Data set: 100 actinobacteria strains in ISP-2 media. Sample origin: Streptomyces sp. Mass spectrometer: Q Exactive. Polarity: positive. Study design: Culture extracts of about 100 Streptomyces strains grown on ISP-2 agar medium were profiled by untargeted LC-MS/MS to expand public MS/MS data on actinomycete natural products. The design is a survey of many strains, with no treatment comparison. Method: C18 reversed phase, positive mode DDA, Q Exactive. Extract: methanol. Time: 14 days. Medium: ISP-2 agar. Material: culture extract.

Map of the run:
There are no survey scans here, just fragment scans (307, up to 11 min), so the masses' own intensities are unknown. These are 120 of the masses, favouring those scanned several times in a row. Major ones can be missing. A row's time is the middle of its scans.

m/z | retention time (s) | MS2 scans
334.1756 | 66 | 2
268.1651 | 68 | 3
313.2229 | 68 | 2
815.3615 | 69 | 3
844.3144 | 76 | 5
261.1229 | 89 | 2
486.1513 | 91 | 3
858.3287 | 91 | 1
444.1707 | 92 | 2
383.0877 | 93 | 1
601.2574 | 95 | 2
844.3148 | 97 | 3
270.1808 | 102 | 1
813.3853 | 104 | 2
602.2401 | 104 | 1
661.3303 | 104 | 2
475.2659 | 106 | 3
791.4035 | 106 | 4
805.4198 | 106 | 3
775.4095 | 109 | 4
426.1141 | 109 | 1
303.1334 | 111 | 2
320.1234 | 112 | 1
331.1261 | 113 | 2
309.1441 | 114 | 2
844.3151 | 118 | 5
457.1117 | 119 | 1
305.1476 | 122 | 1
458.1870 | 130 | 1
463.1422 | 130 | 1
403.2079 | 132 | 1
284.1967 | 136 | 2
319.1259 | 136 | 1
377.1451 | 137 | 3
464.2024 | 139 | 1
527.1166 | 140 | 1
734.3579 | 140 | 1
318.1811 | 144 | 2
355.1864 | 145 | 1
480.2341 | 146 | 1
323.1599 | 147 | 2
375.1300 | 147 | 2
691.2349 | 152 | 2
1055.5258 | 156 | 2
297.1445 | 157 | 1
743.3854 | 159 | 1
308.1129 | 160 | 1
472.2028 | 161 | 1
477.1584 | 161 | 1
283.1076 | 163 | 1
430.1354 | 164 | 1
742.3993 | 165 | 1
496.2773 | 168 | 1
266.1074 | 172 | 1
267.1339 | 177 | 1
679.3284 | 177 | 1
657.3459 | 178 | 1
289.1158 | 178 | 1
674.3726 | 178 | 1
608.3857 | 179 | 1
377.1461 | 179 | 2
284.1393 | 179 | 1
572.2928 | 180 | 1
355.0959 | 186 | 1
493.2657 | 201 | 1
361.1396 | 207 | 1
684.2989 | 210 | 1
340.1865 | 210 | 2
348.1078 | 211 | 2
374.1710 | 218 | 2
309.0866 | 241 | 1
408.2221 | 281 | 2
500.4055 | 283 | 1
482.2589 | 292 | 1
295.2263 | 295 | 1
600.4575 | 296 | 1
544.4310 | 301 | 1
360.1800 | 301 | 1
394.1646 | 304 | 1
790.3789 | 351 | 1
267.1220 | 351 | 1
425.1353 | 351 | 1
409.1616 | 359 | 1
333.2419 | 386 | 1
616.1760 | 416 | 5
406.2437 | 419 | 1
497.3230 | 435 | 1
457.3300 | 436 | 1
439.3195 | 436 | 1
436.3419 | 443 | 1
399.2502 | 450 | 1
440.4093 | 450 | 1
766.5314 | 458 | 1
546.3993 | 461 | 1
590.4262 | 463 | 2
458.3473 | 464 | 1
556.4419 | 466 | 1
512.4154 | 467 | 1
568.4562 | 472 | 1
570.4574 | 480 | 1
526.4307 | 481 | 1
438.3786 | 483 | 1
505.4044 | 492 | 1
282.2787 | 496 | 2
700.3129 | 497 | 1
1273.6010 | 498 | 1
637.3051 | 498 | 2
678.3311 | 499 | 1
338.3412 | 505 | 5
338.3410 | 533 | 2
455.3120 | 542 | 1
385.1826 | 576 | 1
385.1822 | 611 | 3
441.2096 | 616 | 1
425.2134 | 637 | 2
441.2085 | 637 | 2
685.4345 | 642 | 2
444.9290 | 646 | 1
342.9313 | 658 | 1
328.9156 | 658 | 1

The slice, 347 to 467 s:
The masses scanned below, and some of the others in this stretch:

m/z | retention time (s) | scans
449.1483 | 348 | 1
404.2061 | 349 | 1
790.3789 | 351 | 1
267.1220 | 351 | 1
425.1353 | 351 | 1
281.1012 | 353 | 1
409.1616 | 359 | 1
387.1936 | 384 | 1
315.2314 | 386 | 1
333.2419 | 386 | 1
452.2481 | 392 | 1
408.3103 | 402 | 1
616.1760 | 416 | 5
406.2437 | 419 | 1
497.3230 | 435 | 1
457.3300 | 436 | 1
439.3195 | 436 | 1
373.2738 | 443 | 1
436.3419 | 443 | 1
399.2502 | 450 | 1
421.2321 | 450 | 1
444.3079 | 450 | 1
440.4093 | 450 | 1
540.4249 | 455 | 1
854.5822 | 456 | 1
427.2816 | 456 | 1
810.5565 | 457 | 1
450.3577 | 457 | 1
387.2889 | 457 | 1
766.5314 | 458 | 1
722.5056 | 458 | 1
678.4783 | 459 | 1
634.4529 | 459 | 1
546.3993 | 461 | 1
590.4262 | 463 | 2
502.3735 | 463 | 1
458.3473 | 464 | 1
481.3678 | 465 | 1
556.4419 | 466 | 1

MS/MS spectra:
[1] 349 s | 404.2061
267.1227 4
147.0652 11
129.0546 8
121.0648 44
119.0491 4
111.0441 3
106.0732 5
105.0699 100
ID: Likely formula C22H26O6 ([M+NH4]+, ion C22H30NO6+). Confidence 0.96.
Chance of each structure for C22H26O6 [M+NH4]+:
- Cc1ccc(C2OC3COC(c4ccc(C)cc4)OC3C(C(O)CO)O2)cc1 (47%)
- Cc1ccc(C2OCC(C(O)C(O)C3COC(c4ccc(C)cc4)O3)O2)cc1 (9%)
- Cc1ccccc1C1OC2COC(c3ccccc3C)OC2C(C(O)CO)O1 (4%)
- Cc1ccc(C2OCC(C3OC(c4ccc(C)cc4)OC3C(O)CO)O2)cc1 (3%)
- other (37%)

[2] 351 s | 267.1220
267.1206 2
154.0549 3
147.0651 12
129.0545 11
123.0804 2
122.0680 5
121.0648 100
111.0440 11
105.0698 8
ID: Fragment formulas: 147.0651 C6H11O4+, 129.0545 C6H9O3+, 121.0648 C8H9O+, 111.0440 C6H7O2+, 105.0698 C8H9+. The ion is C14H19O5+. Confidence 0.99.

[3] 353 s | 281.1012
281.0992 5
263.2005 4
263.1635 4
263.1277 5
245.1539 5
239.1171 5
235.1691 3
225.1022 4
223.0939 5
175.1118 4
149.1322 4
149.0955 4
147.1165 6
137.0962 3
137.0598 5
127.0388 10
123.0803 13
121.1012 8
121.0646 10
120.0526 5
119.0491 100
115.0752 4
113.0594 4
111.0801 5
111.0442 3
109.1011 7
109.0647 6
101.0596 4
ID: Neutral losses: C6H10O5 to 119.0491. Peaks explained: 127.0388 C6H7O3+, 123.0803 C8H11O+, 121.0646 C8H9O+, 119.0491 C8H7O+. Tentative composition C14H17O6+. Confidence 0.58.

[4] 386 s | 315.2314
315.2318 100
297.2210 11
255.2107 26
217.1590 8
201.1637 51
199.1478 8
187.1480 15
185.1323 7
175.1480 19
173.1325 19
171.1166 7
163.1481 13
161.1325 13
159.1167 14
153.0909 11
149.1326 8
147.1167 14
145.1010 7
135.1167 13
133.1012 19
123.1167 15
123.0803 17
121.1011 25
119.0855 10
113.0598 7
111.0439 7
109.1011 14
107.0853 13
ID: Peaks explained: 255.2107 C19H27+, 201.1637 C15H21+, 175.1480 C13H19+, 173.1325 C13H17+, 133.1012 C10H13+, 121.1011 C9H13+. The ion is C21H31O2+. Confidence 0.99.

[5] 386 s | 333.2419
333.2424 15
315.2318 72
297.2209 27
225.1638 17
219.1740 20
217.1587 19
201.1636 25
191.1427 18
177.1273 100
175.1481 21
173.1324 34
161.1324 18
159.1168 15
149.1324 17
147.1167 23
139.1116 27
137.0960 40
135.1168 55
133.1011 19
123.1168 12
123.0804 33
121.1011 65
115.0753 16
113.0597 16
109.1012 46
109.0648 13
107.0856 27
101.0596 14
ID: Fragment formulas: 315.2318 C21H31O2+, 177.1273 C12H17O+. The ion is C21H33O3+. Confidence 0.99.

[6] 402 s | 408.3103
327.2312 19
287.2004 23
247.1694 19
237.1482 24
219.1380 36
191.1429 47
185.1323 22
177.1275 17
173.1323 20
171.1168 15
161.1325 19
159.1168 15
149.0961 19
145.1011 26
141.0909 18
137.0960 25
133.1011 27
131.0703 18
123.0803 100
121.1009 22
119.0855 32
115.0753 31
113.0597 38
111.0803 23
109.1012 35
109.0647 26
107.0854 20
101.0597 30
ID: Tentative composition C24H42NO4+. Confidence 0.80.

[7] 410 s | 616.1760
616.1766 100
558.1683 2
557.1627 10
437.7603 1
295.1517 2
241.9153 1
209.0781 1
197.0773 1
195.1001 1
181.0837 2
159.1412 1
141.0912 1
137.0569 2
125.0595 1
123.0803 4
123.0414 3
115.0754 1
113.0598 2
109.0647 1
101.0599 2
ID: By mass alone: 141.0912 C8H13O2+, 113.0598 C6H9O2+, 101.0599 C5H9O2+.

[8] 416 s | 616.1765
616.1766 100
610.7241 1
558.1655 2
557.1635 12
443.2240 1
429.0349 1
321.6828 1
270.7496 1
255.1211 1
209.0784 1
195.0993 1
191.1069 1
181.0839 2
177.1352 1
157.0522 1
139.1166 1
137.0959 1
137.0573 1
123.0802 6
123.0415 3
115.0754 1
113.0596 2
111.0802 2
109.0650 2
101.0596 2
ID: By mass alone: 115.0754 C6H11O2+, 109.0650 C7H9O+.

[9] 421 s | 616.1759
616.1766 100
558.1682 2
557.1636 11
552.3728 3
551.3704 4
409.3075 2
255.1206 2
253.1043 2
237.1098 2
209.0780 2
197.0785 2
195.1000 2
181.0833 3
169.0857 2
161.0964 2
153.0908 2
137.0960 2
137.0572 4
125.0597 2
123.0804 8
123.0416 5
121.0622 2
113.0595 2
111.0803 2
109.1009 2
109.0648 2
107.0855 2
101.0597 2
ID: By mass alone: 109.1009 C8H13+, 107.0855 C8H11+.

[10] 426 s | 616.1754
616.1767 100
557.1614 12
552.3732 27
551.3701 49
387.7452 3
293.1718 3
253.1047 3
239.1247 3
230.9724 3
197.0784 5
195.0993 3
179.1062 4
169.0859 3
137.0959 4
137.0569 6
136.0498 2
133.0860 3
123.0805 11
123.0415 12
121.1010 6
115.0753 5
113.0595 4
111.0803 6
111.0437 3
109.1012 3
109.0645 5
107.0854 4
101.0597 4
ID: By mass alone: 133.0860 C6H13O3+, 121.1010 C9H13+, 109.1012 C8H13+, 107.0854 C8H11+.

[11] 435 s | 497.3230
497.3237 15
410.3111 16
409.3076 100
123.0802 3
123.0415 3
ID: Unassigned.

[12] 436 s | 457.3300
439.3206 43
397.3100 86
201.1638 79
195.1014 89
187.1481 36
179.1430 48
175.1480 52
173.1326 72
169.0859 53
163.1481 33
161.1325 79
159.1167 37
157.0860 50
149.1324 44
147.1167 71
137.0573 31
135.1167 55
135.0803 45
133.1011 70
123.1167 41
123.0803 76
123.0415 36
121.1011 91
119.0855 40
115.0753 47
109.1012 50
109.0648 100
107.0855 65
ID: Fragments: 397.3100 C27H41O2+, 201.1638 C15H21+, 195.1014 C11H15O3+, 161.1325 C12H17+, 121.1011 C9H13+, 109.0648 C7H9O+. The ion is C29H45O4+. Confidence 0.99.

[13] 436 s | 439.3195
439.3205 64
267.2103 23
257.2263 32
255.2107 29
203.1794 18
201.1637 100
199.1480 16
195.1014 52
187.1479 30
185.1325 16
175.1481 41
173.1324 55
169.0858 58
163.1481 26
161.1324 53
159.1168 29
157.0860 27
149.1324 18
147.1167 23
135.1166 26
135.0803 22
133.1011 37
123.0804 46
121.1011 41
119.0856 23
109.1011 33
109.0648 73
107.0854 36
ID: Assigned ions: 201.1637 C15H21+, 169.0858 C9H13O3+, 109.0648 C7H9O+. The ion is C29H43O3+. Confidence 0.99.

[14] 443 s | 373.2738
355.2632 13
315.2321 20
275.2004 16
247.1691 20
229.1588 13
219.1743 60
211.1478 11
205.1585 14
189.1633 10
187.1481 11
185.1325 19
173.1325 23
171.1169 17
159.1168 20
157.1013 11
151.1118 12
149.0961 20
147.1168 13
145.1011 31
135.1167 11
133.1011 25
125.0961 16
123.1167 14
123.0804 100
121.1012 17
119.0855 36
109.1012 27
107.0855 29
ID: Assigned product ions: 219.1743 C15H23O+, 145.1011 C11H13+, 123.0804 C8H11O+, 119.0855 C9H11+, 109.1012 C8H13+, 107.0855 C8H11+. The ion is C24H37O3+. Confidence 0.99.

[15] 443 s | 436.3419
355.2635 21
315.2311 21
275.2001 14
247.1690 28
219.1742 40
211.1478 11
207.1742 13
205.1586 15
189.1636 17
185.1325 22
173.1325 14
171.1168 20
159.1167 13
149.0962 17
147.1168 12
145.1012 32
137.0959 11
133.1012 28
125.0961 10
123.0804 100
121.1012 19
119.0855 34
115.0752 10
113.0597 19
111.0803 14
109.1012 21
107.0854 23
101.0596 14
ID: Tentative composition C26H46NO4+. Confidence 0.86.

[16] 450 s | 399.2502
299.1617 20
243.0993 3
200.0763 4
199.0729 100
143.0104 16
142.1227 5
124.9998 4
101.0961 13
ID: Peaks explained: 299.1617 C12H28O6P+, 199.0729 C6H16O5P+. [M+H]+ of Tri(butoxyethyl)phosphate (C18H39O7P); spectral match. O(CCOCCCC)P(=O)(OCCOCCCC)OCCOCCCC. Belongs to Organic phosphoric acids and derivatives.

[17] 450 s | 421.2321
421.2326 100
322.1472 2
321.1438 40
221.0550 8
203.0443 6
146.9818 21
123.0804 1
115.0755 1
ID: Elutes with scan 16, and together they fit one molecule, C18H39O7P, as [M+H]+ there and [M+Na]+ here. That would make the ion C18H39NaO7P+.
Chance of each structure for C18H39O7P [M+Na]+:
- Tri(butoxyethyl)phosphate, CCCCOCCOP(=O)(OCCOCCCC)OCCOCCCC (17%)
- other (83%)

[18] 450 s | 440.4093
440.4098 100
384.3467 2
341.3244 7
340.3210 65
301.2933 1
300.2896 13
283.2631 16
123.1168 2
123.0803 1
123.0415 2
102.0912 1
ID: Assigned product ions: 340.3210 C21H42NO2+, 283.2631 C18H35O2+. Likely formula C27H53NO3 ([M+H]+, ion C27H54NO3+). Confidence 0.93.
Chance of each structure for C27H53NO3 [M+H]+:
- CCCCCCCCCCCCCCCC(=O)OCCN1C(C)(C)CC(O)CC1(C)C (in silico) (20%)
- other (80%)

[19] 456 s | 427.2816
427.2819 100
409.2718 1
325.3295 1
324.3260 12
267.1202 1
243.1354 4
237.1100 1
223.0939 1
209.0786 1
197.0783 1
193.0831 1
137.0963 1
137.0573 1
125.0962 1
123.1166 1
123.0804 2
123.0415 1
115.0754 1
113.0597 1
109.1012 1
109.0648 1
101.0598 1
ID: By mass alone: 123.1166 C9H15+, 109.1012 C8H13+, 101.0598 C5H9O2+.

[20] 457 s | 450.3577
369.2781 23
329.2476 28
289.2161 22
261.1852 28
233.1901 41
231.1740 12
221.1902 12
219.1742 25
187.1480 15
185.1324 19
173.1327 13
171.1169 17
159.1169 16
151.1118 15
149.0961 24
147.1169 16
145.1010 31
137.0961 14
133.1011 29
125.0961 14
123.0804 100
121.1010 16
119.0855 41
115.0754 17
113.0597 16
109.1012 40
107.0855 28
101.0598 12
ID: Fragment formulas: 233.1901 C16H25O+, 123.0804 C8H11O+, 119.0855 C9H11+. Tentative composition C27H48NO4+. Confidence 0.69.

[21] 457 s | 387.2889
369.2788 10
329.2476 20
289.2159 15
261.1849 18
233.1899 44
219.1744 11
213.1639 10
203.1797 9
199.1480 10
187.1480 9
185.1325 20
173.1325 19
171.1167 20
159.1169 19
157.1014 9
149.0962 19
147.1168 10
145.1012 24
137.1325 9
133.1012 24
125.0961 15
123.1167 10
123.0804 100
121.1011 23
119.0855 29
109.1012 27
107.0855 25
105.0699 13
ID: Assigned ions: 233.1899 C16H25O+, 123.0804 C8H11O+. The ion is C25H39O3+. Confidence 0.99.

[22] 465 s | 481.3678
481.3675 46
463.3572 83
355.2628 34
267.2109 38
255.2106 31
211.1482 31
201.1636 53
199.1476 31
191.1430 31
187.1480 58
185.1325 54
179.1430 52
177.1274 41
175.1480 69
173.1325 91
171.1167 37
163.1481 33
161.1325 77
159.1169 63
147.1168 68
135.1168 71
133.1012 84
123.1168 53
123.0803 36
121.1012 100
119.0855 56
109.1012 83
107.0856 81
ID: Fragment formulas: 463.3572 C32H47O2+, 173.1325 C13H17+, 133.1012 C10H13+, 121.1012 C9H13+, 109.1012 C8H13+, 107.0856 C8H11+. The ion is C32H49O3+. Confidence 1.00. Likely class: Prenol lipids.

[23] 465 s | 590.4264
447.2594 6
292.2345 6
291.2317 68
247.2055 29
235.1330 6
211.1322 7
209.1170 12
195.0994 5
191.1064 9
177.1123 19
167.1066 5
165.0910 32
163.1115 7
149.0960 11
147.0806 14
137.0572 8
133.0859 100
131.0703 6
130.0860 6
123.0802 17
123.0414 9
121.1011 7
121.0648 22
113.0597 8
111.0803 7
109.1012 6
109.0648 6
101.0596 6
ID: [M+NH4]+ of C31H56O9; a weak lead is CCCCCCCCCc1ccc(OCCOCCOCCOCCOCCOCCOCCOCCO)cc1 or something close to it. Confidence 0.52.
Chance of each structure for C31H56O9 [M+NH4]+:
- CCCCCCCCCc1ccc(OCCOCCOCCOCCOCCOCCOCCOCCO)cc1 (32%)
- CCCCCCC(C)(C)c1ccc(OCCOCCOCCOCCOCCOCCOCCOCCO)cc1 (6%)
- CCC(C)CCC(CC)c1ccc(OCCOCCOCCOCCOCCOCCOCCOCCO)cc1 (4%)
- CCCCC(CCCC)c1ccc(OCCOCCOCCOCCOCCOCCOCCOCCO)cc1 (4%)
- CCCCCC(C)(CC)c1ccc(OCCOCCOCCOCCOCCOCCOCCOCCO)cc1 (3%)
- other (51%)

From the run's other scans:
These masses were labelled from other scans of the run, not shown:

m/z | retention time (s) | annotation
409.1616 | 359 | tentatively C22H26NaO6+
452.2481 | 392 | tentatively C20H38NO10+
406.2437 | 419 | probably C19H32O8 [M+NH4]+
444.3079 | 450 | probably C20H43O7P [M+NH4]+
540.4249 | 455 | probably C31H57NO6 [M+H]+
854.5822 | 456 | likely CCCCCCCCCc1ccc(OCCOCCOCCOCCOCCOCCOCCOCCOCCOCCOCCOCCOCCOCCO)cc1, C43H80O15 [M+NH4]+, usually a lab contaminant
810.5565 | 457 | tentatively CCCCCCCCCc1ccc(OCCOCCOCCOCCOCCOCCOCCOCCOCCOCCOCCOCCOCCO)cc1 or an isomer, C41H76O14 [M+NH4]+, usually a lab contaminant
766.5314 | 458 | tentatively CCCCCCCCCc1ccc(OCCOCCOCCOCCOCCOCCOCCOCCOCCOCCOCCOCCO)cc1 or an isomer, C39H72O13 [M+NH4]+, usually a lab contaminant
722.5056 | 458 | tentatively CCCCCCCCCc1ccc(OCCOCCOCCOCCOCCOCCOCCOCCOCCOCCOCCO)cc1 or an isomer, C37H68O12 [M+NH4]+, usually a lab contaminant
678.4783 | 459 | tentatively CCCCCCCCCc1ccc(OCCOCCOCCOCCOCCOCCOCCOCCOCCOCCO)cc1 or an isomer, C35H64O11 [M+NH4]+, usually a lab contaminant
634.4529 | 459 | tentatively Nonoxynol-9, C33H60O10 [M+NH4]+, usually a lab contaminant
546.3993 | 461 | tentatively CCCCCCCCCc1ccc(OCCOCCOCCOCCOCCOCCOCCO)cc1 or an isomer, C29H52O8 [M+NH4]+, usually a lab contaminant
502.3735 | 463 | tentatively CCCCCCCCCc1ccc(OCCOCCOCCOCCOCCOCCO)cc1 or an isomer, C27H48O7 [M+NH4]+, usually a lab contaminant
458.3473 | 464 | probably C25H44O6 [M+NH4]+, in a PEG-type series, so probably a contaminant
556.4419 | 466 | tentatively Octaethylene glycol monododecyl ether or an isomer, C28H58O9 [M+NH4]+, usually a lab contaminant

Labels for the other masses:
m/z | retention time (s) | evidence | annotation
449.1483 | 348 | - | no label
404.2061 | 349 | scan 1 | probably C22H26O6 [M+NH4]+
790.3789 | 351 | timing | probably [2M+NH4]+ of the molecule that gives 404.2061 (C22H26O6)
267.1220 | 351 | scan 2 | C14H19O5+
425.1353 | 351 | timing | probably [M+K]+ of the molecule that gives 404.2061 (C22H26O6)
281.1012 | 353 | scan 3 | tentatively C14H17O6+
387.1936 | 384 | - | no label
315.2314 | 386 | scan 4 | C21H31O2+
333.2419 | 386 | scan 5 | C21H33O3+
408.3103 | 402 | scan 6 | tentatively C24H42NO4+
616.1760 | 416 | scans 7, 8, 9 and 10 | no label
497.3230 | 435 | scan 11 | no label
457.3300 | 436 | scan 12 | C29H45O4+
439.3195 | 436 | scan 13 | C29H43O3+
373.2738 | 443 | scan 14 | C24H37O3+
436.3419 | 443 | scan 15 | tentatively C26H46NO4+
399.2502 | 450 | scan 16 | putatively Tri(butoxyethyl)phosphate, C18H39O7P [M+H]+, usually a lab contaminant
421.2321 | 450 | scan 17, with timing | probably [M+Na]+ of the molecule that gives 399.2502 (putatively Tri(butoxyethyl)phosphate), usually a lab contaminant
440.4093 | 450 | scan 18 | probably C27H53NO3 [M+H]+
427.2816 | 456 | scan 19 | no label
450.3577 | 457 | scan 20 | tentatively C27H48NO4+
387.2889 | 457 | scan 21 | C25H39O3+
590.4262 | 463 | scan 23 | tentatively CCCCCCCCCc1ccc(OCCOCCOCCOCCOCCOCCOCCOCCO)cc1 or an isomer, C31H56O9 [M+NH4]+, usually a lab contaminant
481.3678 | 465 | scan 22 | C32H49O3+

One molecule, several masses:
- At 349 s, 3 masses probably come from one molecule, C22H26O6: 404.2061 [M+NH4]+, 425.1353 [M+K]+ and 790.3789 [2M+NH4]+.
- At 450 s, 2 masses probably come from one molecule, putatively Tri(butoxyethyl)phosphate (C18H39O7P), usually a lab contaminant: 399.2502 [M+H]+ and 421.2321 [M+Na]+.